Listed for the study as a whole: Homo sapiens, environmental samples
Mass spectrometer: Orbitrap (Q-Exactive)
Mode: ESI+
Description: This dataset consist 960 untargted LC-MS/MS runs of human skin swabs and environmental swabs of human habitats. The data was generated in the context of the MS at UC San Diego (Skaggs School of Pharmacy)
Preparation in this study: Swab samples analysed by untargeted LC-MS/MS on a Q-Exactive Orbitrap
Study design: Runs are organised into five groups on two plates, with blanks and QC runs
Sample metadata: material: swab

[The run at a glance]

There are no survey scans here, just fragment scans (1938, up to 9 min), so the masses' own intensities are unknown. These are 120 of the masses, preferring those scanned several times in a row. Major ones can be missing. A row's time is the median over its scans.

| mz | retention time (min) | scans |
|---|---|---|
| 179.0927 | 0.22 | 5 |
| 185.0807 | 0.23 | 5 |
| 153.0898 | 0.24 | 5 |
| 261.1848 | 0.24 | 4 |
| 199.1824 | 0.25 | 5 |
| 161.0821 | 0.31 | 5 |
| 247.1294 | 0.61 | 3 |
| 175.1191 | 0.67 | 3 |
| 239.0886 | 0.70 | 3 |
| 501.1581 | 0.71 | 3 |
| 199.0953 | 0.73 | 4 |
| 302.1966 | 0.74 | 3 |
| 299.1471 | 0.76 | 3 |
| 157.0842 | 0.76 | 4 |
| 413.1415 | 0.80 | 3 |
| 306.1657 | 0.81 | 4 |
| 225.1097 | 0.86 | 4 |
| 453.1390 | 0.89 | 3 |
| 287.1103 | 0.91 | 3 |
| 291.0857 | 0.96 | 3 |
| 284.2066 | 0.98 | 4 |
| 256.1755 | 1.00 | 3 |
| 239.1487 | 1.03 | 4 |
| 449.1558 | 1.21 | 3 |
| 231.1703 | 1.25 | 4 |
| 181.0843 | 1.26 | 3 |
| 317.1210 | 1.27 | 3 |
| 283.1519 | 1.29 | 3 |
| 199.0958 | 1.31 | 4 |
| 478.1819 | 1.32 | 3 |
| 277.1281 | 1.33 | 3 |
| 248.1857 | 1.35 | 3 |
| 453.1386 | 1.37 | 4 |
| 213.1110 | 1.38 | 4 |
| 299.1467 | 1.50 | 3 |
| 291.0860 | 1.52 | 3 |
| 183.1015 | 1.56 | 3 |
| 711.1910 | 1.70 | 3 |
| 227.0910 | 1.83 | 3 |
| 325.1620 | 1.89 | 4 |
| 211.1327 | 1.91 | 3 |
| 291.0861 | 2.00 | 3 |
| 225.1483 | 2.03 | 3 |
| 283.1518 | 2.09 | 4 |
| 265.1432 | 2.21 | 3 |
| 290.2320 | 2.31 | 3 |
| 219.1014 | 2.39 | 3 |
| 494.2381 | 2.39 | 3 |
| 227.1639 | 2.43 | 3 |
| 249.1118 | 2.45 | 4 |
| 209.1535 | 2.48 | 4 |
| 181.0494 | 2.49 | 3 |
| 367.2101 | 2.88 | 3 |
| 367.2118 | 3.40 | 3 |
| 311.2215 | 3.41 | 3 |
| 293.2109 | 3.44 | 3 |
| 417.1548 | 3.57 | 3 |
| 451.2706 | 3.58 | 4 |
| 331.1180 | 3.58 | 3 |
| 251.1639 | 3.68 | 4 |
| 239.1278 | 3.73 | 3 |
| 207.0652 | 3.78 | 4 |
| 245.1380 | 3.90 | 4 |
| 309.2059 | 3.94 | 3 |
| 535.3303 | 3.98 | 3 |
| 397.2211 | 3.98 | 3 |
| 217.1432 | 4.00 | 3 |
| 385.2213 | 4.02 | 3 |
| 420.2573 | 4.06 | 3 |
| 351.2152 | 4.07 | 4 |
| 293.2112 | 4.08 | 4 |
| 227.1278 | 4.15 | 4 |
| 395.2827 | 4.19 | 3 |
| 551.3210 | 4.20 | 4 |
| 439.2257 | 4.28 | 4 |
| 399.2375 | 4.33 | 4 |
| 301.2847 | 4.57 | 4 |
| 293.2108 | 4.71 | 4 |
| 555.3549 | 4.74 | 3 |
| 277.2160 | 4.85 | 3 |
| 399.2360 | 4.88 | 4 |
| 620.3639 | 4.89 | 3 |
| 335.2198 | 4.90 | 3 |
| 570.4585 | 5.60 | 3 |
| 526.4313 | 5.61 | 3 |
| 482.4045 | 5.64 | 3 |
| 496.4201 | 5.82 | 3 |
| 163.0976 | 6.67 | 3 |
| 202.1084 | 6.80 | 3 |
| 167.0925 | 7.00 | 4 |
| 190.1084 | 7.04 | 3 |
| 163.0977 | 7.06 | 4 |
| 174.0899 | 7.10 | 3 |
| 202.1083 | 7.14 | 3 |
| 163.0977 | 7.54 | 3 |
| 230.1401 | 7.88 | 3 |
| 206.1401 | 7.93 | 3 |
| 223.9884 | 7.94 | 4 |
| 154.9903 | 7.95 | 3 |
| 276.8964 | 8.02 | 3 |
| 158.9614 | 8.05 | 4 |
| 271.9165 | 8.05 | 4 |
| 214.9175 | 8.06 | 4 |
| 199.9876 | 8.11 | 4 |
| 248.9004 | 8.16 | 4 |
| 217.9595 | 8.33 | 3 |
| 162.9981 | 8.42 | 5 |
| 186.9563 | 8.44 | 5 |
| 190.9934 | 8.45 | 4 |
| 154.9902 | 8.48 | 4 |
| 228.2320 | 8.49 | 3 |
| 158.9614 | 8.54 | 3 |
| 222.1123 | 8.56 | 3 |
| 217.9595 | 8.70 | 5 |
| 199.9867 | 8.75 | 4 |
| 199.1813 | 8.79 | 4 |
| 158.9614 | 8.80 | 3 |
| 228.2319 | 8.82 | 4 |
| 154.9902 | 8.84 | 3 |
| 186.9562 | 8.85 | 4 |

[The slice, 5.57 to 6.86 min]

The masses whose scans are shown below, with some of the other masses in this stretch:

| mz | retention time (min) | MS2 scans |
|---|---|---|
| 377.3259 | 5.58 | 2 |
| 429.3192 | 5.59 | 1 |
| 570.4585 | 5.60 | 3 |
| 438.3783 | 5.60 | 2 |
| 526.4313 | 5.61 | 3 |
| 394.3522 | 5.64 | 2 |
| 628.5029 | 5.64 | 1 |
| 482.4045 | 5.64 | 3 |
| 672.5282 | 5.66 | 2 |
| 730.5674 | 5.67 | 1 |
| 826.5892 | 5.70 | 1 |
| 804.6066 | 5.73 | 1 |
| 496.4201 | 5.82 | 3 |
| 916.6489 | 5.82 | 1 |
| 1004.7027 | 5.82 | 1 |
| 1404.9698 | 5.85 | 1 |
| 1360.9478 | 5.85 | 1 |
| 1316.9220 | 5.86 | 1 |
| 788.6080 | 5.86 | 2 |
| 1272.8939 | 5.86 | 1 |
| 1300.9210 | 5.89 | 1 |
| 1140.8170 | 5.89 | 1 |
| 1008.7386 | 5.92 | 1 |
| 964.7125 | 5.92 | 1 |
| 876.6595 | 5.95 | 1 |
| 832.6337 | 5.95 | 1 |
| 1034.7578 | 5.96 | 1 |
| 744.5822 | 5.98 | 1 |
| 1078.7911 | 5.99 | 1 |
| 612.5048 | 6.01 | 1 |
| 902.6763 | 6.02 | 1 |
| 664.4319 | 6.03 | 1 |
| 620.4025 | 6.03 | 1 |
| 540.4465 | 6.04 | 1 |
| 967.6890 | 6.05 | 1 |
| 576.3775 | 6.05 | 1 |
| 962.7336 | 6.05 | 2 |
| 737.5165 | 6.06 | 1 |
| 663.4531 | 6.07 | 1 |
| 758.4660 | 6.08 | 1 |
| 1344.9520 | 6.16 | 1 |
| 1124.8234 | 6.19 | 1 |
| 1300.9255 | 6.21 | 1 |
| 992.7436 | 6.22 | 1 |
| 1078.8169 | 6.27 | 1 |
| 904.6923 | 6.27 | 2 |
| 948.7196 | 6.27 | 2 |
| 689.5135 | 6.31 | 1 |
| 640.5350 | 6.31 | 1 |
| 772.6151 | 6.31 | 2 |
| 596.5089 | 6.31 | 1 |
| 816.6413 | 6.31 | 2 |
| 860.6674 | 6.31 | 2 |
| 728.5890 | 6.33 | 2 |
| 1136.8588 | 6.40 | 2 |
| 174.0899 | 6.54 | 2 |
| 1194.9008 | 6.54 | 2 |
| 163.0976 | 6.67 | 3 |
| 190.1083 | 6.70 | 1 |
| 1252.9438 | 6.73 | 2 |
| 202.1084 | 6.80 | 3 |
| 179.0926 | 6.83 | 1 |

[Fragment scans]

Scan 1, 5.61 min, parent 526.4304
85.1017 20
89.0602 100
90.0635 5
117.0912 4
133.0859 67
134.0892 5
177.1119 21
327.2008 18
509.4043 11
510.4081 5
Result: C27H60NO8+; most likely C27H56O8 as [M+NH4]+. No structure assigned. Class: Organooxygen compounds.
Peak assignments: 85.1017 C6H13+; 117.0912 C6H13O2+; 327.2008 C14H31O8+; 509.4043 C27H57O8+ loss of NH3
Structure candidates for C27H56O8 [M+NH4]+, most likely first: CCCCCCCCCCCCCOCCOCCOCCOCCOCCOCCOCCO (19%); CCCCCCCCCCCC(C)OCCOCCOCCOCCOCCOCCOCCO (in silico) (10%); none of these (71%)

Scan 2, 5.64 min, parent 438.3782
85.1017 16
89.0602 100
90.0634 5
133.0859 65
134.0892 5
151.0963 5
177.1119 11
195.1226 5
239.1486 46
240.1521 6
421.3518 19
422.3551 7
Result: C23H52NO6+; most likely C23H48O6 as [M+NH4]+. No structure assigned. Class: Organooxygen compounds.
Peak assignments: 85.1017 C6H13+; 151.0963 C6H15O4+; 195.1226 C8H19O5+; 239.1486 C10H23O6+; 421.3518 C23H49O6+ loss of NH3

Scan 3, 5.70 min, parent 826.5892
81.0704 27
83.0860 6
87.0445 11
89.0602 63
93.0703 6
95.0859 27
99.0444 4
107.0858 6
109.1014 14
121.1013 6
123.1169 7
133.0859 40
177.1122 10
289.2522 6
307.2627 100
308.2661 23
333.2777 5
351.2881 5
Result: C42H84NO14+; most likely C42H80O14 as [M+NH4]+. No structure assigned.
Peak assignments: 81.0704 C6H9+; 83.0860 C6H11+; 87.0445 C4H7O2+; 89.0602 C4H9O2+; 93.0703 C7H9+; 95.0859 C7H11+; 99.0444 C5H7O2+; 107.0858 C8H11+; 109.1014 C8H13+; 121.1013 C9H13+; 123.1169 C9H15+; 133.0859 C6H13O3+; 177.1122 C8H17O4+; 289.2522 C20H33O+; 307.2627 C20H35O2+
Structure candidates for C42H80O14 [M+NH4]+, most likely first: CCCCCC=CCC=CCCCCCCCC(=O)OCCOCCOCCOCCOCCOCCOCCOCCOCCOCCOCCOCCO (in silico) (18%); none of these (82%)

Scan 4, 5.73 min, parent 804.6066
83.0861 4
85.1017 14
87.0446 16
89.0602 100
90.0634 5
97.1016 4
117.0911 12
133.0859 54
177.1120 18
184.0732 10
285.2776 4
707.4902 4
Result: C40H86NO14+; most likely C40H82O14 as [M+NH4]+. No structure assigned. Class: Organooxygen compounds.
Peak assignments: 83.0861 C6H11+; 85.1017 C6H13+; 87.0446 C4H7O2+; 89.0602 C4H9O2+; 97.1016 C7H13+; 117.0911 C6H13O2+; 133.0859 C6H13O3+; 177.1120 C8H17O4+
Structure candidates for C40H82O14 [M+NH4]+, most likely first: CCCCCCCCCCCCCCOCCOCCOCCOCCOCCOCCOCCOCCOCCOCCOCCOCCOCCO (49%); none of these (51%)

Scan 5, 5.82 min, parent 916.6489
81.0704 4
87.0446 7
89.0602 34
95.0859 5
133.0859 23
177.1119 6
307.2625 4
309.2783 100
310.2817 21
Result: By mass alone: 133.0859 C6H13O3+, 95.0859 C7H11+, 89.0602 C4H9O2+, 87.0446 C4H7O2+. Formula: undetermined. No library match.

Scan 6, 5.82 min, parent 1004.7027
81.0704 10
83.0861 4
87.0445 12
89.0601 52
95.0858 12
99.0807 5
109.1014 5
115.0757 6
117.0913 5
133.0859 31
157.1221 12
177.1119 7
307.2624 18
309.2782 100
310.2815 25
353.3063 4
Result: By mass alone: 157.1221 C9H17O2+, 133.0859 C6H13O3+, 117.0913 C6H13O2+, 115.0757 C6H11O2+, 95.0858 C7H11+, 89.0601 C4H9O2+, 87.0445 C4H7O2+, 81.0704 C6H9+. Formula: undetermined. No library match.

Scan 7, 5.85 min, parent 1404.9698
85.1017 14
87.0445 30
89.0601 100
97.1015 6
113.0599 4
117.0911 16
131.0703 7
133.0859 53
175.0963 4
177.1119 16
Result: By mass alone: 133.0859 C6H13O3+, 131.0703 C6H11O3+, 117.0911 C6H13O2+, 97.1015 C7H13+, 89.0601 C4H9O2+, 87.0445 C4H7O2+, 85.1017 C6H13+. Formula: undetermined. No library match.

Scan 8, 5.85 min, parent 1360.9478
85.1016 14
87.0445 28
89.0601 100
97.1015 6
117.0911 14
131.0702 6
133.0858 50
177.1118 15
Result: C66H138NO26+; most likely C66H134O26 as [M+NH4]+. No structure assigned.
Peak assignments: 85.1016 C6H13+; 87.0445 C4H7O2+; 89.0601 C4H9O2+; 97.1015 C7H13+; 117.0911 C6H13O2+; 131.0702 C6H11O3+; 133.0858 C6H13O3+; 177.1118 C8H17O4+
Structure candidates for C66H134O26 [M+NH4]+, most likely first: CCCCCCCCCCCCCCCCOCCOCCOCCOCCOCCOCCOCCOCCOCCOCCOCCOCCOCCOCCOCCOCCOCCOCCOCCOCCOCCOCCOCCOCCOCCO (48%); none of these (52%)

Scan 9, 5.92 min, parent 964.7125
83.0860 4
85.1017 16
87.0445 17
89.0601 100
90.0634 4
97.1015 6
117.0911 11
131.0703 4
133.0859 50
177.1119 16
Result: C48H102NO17+; most likely C48H98O17 as [M+NH4]+. No structure assigned.
Peak assignments: 83.0860 C6H11+; 85.1017 C6H13+; 87.0445 C4H7O2+; 89.0601 C4H9O2+; 97.1015 C7H13+; 117.0911 C6H13O2+; 131.0703 C6H11O3+; 133.0859 C6H13O3+; 177.1119 C8H17O4+

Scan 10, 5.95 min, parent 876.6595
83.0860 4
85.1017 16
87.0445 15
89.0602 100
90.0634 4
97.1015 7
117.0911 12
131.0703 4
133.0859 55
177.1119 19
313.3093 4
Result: C44H94NO15+; most likely C44H90O15 as [M+NH4]+. No structure assigned. Class: Organooxygen compounds.
Peak assignments: 83.0860 C6H11+; 85.1017 C6H13+; 87.0445 C4H7O2+; 89.0602 C4H9O2+; 97.1015 C7H13+; 117.0911 C6H13O2+; 131.0703 C6H11O3+; 133.0859 C6H13O3+; 177.1119 C8H17O4+; 313.3093 C20H41O2+
Structure candidates for C44H90O15 [M+NH4]+, most likely first: CCCCCCCCCCCCCCCCOCCOCCOCCOCCOCCOCCOCCOCCOCCOCCOCCOCCOCCOCCO (43%); none of these (57%)

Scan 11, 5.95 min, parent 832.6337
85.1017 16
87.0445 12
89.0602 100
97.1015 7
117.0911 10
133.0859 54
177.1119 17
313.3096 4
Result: C42H90NO14+; most likely C42H86O14 as [M+NH4]+. No structure assigned. Class: Organooxygen compounds.
Peak assignments: 85.1017 C6H13+; 87.0445 C4H7O2+; 89.0602 C4H9O2+; 97.1015 C7H13+; 117.0911 C6H13O2+; 133.0859 C6H13O3+; 177.1119 C8H17O4+; 313.3096 C20H41O2+

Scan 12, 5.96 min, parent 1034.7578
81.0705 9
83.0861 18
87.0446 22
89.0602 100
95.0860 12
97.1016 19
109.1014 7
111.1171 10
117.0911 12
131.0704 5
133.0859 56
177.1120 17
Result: Tentative composition C52H108NO18+. This ion alone may not settle the call.
Peak assignments: 81.0705 C6H9+; 83.0861 C6H11+; 87.0446 C4H7O2+; 89.0602 C4H9O2+; 95.0860 C7H11+; 97.1016 C7H13+; 109.1014 C8H13+; 111.1171 C8H15+; 117.0911 C6H13O2+; 131.0704 C6H11O3+; 133.0859 C6H13O3+; 177.1120 C8H17O4+

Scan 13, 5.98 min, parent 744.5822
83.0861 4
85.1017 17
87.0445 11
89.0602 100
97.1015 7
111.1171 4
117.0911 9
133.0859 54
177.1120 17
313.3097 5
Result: C38H82NO12+; most likely C38H78O12 as [M+NH4]+. No structure assigned. Class: Organooxygen compounds.
Peak assignments: 83.0861 C6H11+; 85.1017 C6H13+; 87.0445 C4H7O2+; 89.0602 C4H9O2+; 97.1015 C7H13+; 111.1171 C8H15+; 117.0911 C6H13O2+; 133.0859 C6H13O3+; 177.1120 C8H17O4+; 313.3097 C20H41O2+
Structure candidates for C38H78O12 [M+NH4]+, most likely first: CCCCCCCCCCCCCCCCOCCOCCOCCOCCOCCOCCOCCOCCOCCOCCOCCO (44%); none of these (56%)

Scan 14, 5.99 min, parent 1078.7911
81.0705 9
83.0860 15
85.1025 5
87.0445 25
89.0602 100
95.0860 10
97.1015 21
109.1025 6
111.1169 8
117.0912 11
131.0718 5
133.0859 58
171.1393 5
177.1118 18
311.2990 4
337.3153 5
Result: By mass alone: 133.0859 C6H13O3+, 117.0912 C6H13O2+, 111.1169 C8H15+, 97.1015 C7H13+, 95.0860 C7H11+, 89.0602 C4H9O2+, 87.0445 C4H7O2+, 83.0860 C6H11+, 81.0705 C6H9+. Formula: undetermined. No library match.

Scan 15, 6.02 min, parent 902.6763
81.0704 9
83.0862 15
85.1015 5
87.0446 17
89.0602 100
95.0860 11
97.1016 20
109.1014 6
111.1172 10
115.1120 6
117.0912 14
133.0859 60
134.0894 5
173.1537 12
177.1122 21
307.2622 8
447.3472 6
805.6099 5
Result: C46H96NO15+; most likely C46H92O15 as [M+NH4]+. No structure assigned.
Peak assignments: 81.0704 C6H9+; 83.0862 C6H11+; 85.1015 C6H13+; 87.0446 C4H7O2+; 89.0602 C4H9O2+; 95.0860 C7H11+; 97.1016 C7H13+; 109.1014 C8H13+; 111.1172 C8H15+; 115.1120 C7H15O+; 117.0912 C6H13O2+; 133.0859 C6H13O3+; 173.1537 C10H21O2+; 177.1122 C8H17O4+; 447.3472 C28H47O4+
Structure candidates for C46H92O15 [M+NH4]+, most likely first: CCCCCCCCC=CCCCCCCCCOCCOCCOCCOCCOCCOCCOCCOCCOCCOCCOCCOCCOCCOCCO (in silico) (7%); CCCCCCCCCCCCCCCCCCCC(=O)OCCOCCOCCOCCOCCOCCOCCOCCOCCOCCOCCOCCOCCO (6%); none of these (87%)

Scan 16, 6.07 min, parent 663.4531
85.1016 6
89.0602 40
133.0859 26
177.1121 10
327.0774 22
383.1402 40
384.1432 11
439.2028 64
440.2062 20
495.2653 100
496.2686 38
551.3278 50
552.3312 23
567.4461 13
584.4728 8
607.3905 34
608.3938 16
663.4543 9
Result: C42H63O4P, [M+H]+: Tris(2,4-di-tert-butylphenyl)phosphate or an isomer (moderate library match). CC(C)(C)c1ccc(OP(=O)(Oc2ccc(C(C)(C)C)cc2C(C)(C)C)Oc2ccc(C(C)(C)C)cc2C(C)(C)C)c(C(C)(C)C)c1. Class: Organic acids and derivatives / Organic phosphoric acids and derivatives.
Peak assignments: 327.0774 C18H16O4P+; 383.1402 C22H24O4P+; 439.2028 C26H32O4P+; 495.2653 C30H40O4P+; 551.3278 C34H48O4P+; 607.3905 C38H56O4P+ loss of C4H8; 663.4543 precursor

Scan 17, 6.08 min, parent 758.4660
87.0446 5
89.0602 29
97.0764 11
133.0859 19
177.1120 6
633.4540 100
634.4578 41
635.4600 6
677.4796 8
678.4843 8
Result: By mass alone: 133.0859 C6H13O3+, 97.0764 C5H9N2+, 89.0602 C4H9O2+, 87.0446 C4H7O2+. Formula: undetermined. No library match.

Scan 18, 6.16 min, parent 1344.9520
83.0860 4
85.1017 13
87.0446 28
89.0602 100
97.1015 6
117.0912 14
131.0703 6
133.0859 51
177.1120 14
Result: Tentative composition C66H138NO25+.
Peak assignments: 83.0860 C6H11+; 85.1017 C6H13+; 87.0446 C4H7O2+; 89.0602 C4H9O2+; 97.1015 C7H13+; 117.0912 C6H13O2+; 131.0703 C6H11O3+; 133.0859 C6H13O3+; 177.1120 C8H17O4+
Structure candidates for C66H134O25 [M+NH4]+, most likely first: CCCCCCCCCCCCCCCCCCOCCOCCOCCOCCOCCOCCOCCOCCOCCOCCOCCOCCOCCOCCOCCOCCOCCOCCOCCOCCOCCOCCOCCOCCO (42%); none of these (58%)

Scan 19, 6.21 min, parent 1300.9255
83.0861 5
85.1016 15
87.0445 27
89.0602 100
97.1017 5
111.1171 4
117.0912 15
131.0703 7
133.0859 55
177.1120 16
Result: C64H134NO24+; most likely C64H130O24 as [M+NH4]+. No structure assigned.
Peak assignments: 83.0861 C6H11+; 85.1016 C6H13+; 87.0445 C4H7O2+; 89.0602 C4H9O2+; 97.1017 C7H13+; 111.1171 C8H15+; 117.0912 C6H13O2+; 131.0703 C6H11O3+; 133.0859 C6H13O3+; 177.1120 C8H17O4+
Structure candidates for C64H130O24 [M+NH4]+, most likely first: CCCCCCCCCCCCCCCCCCOCCOCCOCCOCCOCCOCCOCCOCCOCCOCCOCCOCCOCCOCCOCCOCCOCCOCCOCCOCCOCCOCCOCCO (49%); none of these (51%)

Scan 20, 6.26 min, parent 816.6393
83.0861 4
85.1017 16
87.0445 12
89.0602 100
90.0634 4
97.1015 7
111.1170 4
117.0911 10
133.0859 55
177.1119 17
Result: C42H90NO13+; most likely C42H86O13 as [M+NH4]+. No structure assigned. Class: Organooxygen compounds.
Peak assignments: 83.0861 C6H11+; 85.1017 C6H13+; 87.0445 C4H7O2+; 89.0602 C4H9O2+; 97.1015 C7H13+; 111.1170 C8H15+; 117.0911 C6H13O2+; 133.0859 C6H13O3+; 177.1119 C8H17O4+

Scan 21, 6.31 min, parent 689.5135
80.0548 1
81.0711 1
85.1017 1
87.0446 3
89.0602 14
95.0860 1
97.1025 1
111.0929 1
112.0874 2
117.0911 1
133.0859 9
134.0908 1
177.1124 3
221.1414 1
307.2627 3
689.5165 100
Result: By mass alone: 133.0859 C6H13O3+, 117.0911 C6H13O2+, 112.0874 C5H10N3+, 95.0860 C7H11+, 89.0602 C4H9O2+, 87.0446 C4H7O2+, 85.1017 C6H13+. Formula: undetermined. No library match.

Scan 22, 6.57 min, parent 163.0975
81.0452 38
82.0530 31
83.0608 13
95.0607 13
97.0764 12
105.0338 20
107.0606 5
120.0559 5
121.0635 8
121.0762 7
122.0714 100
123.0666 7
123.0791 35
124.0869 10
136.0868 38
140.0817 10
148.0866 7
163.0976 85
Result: The ion is C8H11N4+.
Peak assignments: 81.0452 C4H5N2+ loss of C4H6N2; 83.0608 C4H7N2+ loss of C4H4N2; 95.0607 C5H7N2+ loss of C3H4N2; 97.0764 C5H9N2+ loss of C3H2N2; 107.0606 C6H7N2+ loss of C2H4N2; 120.0559 C6H6N3+ loss of C2H5N; 121.0762 C7H9N2+ loss of CH2N2; 122.0714 C6H8N3+ loss of C2H3N; 124.0869 C6H10N3+ loss of C2HN; 136.0868 C7H10N3+ loss of HCN; 163.0976 precursor

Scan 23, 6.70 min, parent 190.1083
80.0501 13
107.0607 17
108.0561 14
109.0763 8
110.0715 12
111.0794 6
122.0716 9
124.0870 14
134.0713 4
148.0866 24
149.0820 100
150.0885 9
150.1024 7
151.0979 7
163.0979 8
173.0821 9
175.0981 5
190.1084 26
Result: The ion is C9H12N5+.
Peak assignments: 80.0501 C5H6N+; 107.0607 C6H7N2+ loss of C3H5N3; 108.0561 C5H6N3+ loss of C4H6N2; 109.0763 C6H9N2+ loss of C3H3N3; 110.0715 C5H8N3+ loss of C4H4N2; 122.0716 C6H8N3+ loss of C3H4N2; 124.0870 C6H10N3+ loss of C3H2N2; 134.0713 C7H8N3+ loss of C2H4N2; 148.0866 C8H10N3+ loss of CH2N2; 149.0820 C7H9N4+ loss of C2H3N; 150.1024 C8H12N3+ loss of CN2; 151.0979 C7H11N4+ loss of C2HN; 163.0979 C8H11N4+ loss of HCN; 173.0821 C9H9N4+ loss of NH3; 190.1084 precursor

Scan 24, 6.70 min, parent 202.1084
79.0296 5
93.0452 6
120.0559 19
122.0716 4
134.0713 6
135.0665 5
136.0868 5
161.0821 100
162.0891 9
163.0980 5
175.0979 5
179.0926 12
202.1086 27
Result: The ion is C10H12N5+.
Peak assignments: 79.0296 C4H3N2+; 93.0452 C5H5N2+; 120.0559 C6H6N3+ loss of C4H6N2; 122.0716 C6H8N3+ loss of C4H4N2; 134.0713 C7H8N3+ loss of C3H4N2; 135.0665 C6H7N4+ loss of C4H5N; 136.0868 C7H10N3+ loss of C3H2N2; 161.0821 C8H9N4+ loss of C2H3N; 163.0980 C8H11N4+ loss of C2HN; 175.0979 C9H11N4+ loss of HCN; 202.1086 precursor

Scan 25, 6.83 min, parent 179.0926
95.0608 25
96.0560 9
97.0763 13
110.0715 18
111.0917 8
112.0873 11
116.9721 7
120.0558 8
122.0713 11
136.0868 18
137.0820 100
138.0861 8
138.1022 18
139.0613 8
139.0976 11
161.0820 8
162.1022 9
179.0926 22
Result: The ion is C8H11N4O+.
Peak assignments: 95.0608 C5H7N2+ loss of C3H4N2O; 96.0560 C4H6N3+ loss of C4H5NO; 97.0763 C5H9N2+ loss of C3H2N2O; 110.0715 C5H8N3+ loss of C3H3NO; 111.0917 C6H11N2+ loss of C2N2O; 112.0873 C5H10N3+ loss of C3HNO; 120.0558 C6H6N3+ loss of C2H5NO; 122.0713 C6H8N3+ loss of C2H3NO; 136.0868 C7H10N3+ loss of HNCO; 137.0820 C6H9N4+ loss of C2H2O; 139.0613 C5H7N4O+ loss of C3H4; 161.0820 C8H9N4+ loss of H2O; 179.0926 precursor

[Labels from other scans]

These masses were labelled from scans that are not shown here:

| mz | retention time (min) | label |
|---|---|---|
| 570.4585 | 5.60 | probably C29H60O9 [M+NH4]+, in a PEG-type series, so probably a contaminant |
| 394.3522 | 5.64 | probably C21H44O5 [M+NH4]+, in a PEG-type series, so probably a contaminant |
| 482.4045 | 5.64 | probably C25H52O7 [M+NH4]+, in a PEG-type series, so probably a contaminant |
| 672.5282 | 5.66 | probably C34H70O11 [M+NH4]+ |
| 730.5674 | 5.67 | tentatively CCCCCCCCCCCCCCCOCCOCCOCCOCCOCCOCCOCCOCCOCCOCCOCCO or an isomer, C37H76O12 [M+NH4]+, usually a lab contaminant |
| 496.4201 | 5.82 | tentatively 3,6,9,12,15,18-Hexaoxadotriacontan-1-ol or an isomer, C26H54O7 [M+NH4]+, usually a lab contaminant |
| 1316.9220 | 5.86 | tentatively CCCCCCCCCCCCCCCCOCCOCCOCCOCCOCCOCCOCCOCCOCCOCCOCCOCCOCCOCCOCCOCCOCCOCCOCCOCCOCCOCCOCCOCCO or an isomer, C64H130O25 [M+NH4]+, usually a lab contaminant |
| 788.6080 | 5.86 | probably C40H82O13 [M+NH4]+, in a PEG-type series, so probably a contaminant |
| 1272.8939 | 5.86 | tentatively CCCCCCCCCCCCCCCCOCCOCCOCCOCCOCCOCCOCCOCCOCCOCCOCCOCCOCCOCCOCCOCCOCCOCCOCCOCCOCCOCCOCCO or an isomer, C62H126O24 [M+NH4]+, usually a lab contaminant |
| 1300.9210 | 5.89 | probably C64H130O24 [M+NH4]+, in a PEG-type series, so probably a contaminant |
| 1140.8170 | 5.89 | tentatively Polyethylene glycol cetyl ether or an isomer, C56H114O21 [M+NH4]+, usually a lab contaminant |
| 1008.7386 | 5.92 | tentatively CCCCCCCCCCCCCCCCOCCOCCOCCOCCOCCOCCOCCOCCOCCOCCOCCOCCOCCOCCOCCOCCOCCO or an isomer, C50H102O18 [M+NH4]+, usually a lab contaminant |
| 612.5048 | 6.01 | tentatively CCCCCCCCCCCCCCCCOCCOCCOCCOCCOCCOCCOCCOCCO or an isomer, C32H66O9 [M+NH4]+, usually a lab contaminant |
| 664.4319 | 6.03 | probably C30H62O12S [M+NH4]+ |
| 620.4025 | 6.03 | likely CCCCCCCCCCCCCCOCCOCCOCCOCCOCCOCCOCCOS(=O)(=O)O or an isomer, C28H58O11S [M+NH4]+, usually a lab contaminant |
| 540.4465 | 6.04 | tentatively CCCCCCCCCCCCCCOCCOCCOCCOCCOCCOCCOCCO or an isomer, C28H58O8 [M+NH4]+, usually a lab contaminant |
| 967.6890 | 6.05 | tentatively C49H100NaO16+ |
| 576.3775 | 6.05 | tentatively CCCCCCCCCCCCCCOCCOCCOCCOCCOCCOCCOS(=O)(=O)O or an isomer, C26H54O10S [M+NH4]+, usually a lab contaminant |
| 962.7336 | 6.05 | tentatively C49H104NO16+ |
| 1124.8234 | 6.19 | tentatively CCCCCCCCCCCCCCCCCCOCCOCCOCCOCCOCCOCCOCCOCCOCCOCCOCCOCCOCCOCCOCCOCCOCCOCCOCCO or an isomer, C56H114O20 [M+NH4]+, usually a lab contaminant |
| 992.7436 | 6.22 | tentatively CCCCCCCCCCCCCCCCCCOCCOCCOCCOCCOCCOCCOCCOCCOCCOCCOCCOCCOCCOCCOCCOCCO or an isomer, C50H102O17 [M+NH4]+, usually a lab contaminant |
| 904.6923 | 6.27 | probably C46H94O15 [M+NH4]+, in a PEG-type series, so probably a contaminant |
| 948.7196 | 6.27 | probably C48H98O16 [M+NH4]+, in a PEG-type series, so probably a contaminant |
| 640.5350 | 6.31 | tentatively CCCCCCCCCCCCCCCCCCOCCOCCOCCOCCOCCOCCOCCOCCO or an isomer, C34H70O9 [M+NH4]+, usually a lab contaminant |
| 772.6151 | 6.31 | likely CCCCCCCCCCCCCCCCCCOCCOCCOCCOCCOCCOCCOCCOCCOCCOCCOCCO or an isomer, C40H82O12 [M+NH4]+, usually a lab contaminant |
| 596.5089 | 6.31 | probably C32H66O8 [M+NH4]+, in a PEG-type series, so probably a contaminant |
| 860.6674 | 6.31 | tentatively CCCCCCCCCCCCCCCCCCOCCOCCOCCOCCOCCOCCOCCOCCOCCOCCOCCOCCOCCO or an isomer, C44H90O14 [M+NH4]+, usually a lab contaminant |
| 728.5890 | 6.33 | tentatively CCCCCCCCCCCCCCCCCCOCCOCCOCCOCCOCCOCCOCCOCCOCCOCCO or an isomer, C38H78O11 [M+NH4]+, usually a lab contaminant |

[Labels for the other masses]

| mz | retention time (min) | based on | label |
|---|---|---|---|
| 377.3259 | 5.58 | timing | probably [M+H]+ of the molecule that gives 394.3522 (C21H44O5), in a PEG-type series, so probably a contaminant |
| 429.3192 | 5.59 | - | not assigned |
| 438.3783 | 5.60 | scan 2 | probably C23H48O6 [M+NH4]+, in a PEG-type series, so probably a contaminant |
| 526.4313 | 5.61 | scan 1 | probably C27H56O8 [M+NH4]+, in a PEG-type series, so probably a contaminant |
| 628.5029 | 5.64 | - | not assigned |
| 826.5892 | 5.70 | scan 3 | probably C42H80O14 [M+NH4]+ |
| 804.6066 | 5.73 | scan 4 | probably C40H82O14 [M+NH4]+ |
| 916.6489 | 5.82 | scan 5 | not assigned |
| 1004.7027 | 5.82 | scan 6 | not assigned |
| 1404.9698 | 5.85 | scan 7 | not assigned |
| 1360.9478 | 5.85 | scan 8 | probably C66H134O26 [M+NH4]+ |
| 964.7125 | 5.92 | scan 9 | probably C48H98O17 [M+NH4]+, in a PEG-type series, so probably a contaminant |
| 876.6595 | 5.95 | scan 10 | probably C44H90O15 [M+NH4]+, in a PEG-type series, so probably a contaminant |
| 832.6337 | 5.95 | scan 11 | probably C42H86O14 [M+NH4]+, in a PEG-type series, so probably a contaminant |
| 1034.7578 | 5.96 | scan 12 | tentatively C52H108NO18+ |
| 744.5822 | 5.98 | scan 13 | probably C38H78O12 [M+NH4]+, in a PEG-type series, so probably a contaminant |
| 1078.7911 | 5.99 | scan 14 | not assigned |
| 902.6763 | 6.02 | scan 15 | probably C46H92O15 [M+NH4]+ |
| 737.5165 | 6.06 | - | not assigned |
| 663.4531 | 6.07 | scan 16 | tentatively Tris(2,4-di-tert-butylphenyl)phosphate or an isomer, C42H63O4P [M+H]+, usually a lab contaminant |
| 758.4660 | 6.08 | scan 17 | not assigned |
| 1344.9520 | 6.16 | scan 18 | tentatively C66H138NO25+, in a PEG-type series, so probably a contaminant |
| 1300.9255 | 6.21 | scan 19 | probably C64H130O24 [M+NH4]+, in a PEG-type series, so probably a contaminant |
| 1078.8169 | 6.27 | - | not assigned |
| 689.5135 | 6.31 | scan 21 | not assigned |
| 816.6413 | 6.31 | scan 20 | probably C42H86O13 [M+NH4]+, in a PEG-type series, so probably a contaminant |
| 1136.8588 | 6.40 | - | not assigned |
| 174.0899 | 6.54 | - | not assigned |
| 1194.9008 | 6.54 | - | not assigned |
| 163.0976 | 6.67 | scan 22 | C8H11N4+ |
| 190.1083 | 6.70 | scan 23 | C9H12N5+ |
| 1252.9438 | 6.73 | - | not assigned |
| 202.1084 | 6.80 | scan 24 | C10H12N5+ |
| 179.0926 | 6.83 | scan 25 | C8H11N4O+ |

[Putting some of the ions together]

- At 5.64 min, 2 masses probably come from one molecule, C21H44O5, in a PEG-type series, so probably a contaminant: 394.3522 [M+NH4]+ and 377.3259 [M+H]+.